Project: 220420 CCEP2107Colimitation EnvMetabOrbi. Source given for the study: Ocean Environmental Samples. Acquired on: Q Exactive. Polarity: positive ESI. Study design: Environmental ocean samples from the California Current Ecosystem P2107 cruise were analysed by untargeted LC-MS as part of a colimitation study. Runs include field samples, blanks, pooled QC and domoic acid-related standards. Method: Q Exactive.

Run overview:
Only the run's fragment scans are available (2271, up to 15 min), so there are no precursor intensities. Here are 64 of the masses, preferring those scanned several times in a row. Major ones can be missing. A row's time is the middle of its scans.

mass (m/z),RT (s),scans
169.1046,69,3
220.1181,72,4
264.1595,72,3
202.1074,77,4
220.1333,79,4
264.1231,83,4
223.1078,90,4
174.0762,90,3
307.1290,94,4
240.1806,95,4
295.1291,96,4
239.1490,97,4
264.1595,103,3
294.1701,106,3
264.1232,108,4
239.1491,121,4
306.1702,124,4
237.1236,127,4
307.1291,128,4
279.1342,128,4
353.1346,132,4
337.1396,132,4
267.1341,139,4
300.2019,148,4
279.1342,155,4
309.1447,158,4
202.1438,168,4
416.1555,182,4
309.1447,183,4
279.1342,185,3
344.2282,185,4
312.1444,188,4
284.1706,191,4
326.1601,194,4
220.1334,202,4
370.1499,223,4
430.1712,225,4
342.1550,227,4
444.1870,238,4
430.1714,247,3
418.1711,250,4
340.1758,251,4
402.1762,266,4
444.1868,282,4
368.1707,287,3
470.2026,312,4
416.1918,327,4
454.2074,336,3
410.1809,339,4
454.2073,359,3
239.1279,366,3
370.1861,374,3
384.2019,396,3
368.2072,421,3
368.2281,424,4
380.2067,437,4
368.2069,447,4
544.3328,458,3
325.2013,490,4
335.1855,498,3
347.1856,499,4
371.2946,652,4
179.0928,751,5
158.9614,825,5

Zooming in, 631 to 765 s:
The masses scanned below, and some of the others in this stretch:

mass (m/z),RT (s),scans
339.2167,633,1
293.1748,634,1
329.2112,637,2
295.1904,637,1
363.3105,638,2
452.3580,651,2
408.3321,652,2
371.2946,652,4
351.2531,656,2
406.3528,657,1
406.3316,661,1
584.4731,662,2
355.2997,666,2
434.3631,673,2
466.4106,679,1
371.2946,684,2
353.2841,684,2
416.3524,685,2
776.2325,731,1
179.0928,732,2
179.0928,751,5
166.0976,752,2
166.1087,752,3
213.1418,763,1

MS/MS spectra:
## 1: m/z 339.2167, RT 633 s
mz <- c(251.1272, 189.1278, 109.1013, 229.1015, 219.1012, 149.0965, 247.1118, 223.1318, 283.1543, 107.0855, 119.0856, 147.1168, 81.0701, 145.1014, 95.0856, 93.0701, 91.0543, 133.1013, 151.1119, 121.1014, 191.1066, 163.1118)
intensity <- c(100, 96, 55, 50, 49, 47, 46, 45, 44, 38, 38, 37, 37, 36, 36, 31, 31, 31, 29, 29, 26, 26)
Likely formula C19H30O5 ([M+H]+, ion C19H31O5+). Estimated probability 0.89.
Assigned peaks: 283.1543 C15H23O5+; 251.1272 C14H19O4+; 191.1066 C12H15O2+; 189.1278 C13H17O+; 163.1118 C11H15O+; 151.1119 C10H15O+; 149.0965 C10H13O+; 147.1168 C11H15+; 145.1014 C11H13+; 133.1013 C10H13+; 121.1014 C9H13+; 119.0856 C9H11+; 109.1013 C8H13+; 107.0855 C8H11+; 95.0856 C7H11+; 93.0701 C7H9+; 91.0543 C7H7+; 81.0701 C6H9+

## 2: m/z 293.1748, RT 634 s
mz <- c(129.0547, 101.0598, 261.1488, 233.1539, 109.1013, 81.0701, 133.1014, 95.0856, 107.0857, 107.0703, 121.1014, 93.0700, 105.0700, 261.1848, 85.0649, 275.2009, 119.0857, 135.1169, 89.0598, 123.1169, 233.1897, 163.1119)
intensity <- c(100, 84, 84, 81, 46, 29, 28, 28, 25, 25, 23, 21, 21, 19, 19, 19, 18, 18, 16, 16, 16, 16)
Likely formula C17H24O4 ([M+H]+, ion C17H25O4+). This scan alone may not settle the call. Estimated probability 0.79.
Assigned peaks: 261.1488 C16H21O3+; 233.1539 C15H21O2+; 163.1119 C11H15O+; 135.1169 C10H15+; 133.1014 C10H13+; 129.0547 C6H9O3+; 123.1169 C9H15+; 121.1014 C9H13+; 119.0857 C9H11+; 109.1013 C8H13+; 107.0857 C8H11+; 107.0703 C4H11O3+; 105.0700 C8H9+; 101.0598 C5H9O2+; 95.0856 C7H11+; 93.0700 C7H9+; 85.0649 C5H9O+; 81.0701 C6H9+

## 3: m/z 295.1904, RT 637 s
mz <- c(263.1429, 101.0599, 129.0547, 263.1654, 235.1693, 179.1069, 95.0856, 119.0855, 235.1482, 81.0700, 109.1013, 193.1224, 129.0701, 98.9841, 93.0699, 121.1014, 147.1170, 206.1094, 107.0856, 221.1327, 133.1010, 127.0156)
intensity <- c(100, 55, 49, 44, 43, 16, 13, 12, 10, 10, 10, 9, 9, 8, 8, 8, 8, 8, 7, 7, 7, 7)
Likely formula C17H26O4 ([M+H]+, ion C17H27O4+). Estimated probability 0.91.
Assigned peaks: 263.1654 C16H23O3+; 235.1693 C15H23O2+; 193.1224 C12H17O2+; 179.1069 C11H15O2+; 147.1170 C11H15+; 133.1010 C10H13+; 129.0701 C10H9+; 129.0547 C6H9O3+; 121.1014 C9H13+; 119.0855 C9H11+; 109.1013 C8H13+; 107.0856 C8H11+; 101.0599 C5H9O2+; 95.0856 C7H11+; 93.0699 C7H9+; 81.0700 C6H9+

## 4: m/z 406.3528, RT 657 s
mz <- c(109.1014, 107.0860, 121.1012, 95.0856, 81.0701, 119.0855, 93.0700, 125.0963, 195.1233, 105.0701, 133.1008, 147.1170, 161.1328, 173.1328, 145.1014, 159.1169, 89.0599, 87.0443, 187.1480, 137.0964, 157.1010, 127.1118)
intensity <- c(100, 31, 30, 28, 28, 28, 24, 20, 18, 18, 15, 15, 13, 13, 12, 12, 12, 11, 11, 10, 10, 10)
Best ion formula, uncertain: C22H48NO5+. This scan alone may not settle the call. Estimated probability 0.76.
Assigned peaks: 195.1233 C8H19O5+; 187.1480 C14H19+; 173.1328 C13H17+; 161.1328 C12H17+; 159.1169 C12H15+; 157.1010 C12H13+; 147.1170 C11H15+; 145.1014 C11H13+; 137.0964 C9H13O+; 133.1008 C10H13+; 127.1118 C8H15O+; 125.0963 C8H13O+; 121.1012 C9H13+; 119.0855 C9H11+; 109.1014 C8H13+; 107.0860 C8H11+; 105.0701 C8H9+; 95.0856 C7H11+; 93.0700 C7H9+; 87.0443 C4H7O2+; 81.0701 C6H9+

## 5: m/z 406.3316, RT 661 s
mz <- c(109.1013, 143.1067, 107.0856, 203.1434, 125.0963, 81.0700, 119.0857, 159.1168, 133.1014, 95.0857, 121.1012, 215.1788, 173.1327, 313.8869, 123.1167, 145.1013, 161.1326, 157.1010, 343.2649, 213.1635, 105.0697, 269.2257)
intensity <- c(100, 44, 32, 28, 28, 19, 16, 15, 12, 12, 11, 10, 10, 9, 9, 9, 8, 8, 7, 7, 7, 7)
Likely formula C25H40O3 ([M+NH4]+, ion C25H44NO3+). Estimated probability 0.86.
Assigned peaks: 215.1788 C16H23+; 213.1635 C16H21+; 203.1434 C14H19O+; 173.1327 C13H17+; 161.1326 C12H17+; 159.1168 C12H15+; 157.1010 C12H13+; 145.1013 C11H13+; 143.1067 C8H15O2+; 133.1014 C10H13+; 125.0963 C8H13O+; 123.1167 C9H15+; 121.1012 C9H13+; 119.0857 C9H11+; 109.1013 C8H13+; 107.0856 C8H11+; 105.0697 C8H9+; 95.0857 C7H11+; 81.0700 C6H9+

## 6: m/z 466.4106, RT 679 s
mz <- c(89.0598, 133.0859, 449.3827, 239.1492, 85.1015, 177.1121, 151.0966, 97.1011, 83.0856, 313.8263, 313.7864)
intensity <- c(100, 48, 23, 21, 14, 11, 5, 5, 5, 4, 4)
[M+NH4]+ of C25H52O6; a weak lead is CCCCCCCCCCCCCCCOCCOCCOCCOCCOCCO or something close to it. Estimated probability 0.53. Class: Organooxygen compounds.
Assigned peaks: 239.1492 C10H23O6+; 151.0966 C6H15O4+; 97.1011 C7H13+; 85.1015 C6H13+; 83.0856 C6H11+

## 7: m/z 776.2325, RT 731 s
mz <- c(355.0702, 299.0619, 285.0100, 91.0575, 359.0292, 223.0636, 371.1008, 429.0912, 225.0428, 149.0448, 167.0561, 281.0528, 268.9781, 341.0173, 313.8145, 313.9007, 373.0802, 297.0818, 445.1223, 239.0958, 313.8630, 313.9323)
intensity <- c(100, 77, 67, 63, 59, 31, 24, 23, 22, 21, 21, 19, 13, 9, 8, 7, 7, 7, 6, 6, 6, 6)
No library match. Formula: undetermined. Low-mass fragments fit 167.0561 C6H7N4O2+, 149.0448 C5H9O5+.

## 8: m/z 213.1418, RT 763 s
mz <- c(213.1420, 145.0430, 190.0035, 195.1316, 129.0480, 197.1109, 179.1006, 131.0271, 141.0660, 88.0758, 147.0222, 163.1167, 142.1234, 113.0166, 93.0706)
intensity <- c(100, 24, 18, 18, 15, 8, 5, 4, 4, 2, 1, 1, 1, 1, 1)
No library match. Formula: undetermined. Mass differences fit H2O to 195.1316.

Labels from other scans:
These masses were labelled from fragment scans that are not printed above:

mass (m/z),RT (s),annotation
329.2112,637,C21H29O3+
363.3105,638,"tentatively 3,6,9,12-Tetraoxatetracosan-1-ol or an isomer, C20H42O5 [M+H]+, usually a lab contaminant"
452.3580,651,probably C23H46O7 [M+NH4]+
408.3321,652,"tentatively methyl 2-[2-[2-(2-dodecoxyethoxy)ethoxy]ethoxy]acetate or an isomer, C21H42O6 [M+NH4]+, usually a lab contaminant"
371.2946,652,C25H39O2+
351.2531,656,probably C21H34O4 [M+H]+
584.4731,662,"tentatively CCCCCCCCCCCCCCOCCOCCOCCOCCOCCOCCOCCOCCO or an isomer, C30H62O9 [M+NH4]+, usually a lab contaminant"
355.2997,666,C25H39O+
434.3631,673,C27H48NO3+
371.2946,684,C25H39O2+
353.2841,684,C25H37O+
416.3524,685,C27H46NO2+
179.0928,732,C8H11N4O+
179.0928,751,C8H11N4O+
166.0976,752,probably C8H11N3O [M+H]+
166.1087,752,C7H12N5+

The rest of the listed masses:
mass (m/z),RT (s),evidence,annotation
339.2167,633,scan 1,probably C19H30O5 [M+H]+
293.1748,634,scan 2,probably C17H24O4 [M+H]+
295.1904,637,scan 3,probably C17H26O4 [M+H]+
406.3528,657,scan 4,tentatively C22H48NO5+
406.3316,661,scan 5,probably C25H40O3 [M+NH4]+
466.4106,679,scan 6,"tentatively CCCCCCCCCCCCCCCOCCOCCOCCOCCOCCO or an isomer, C25H52O6 [M+NH4]+, usually a lab contaminant"
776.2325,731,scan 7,not assigned
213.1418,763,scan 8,not assigned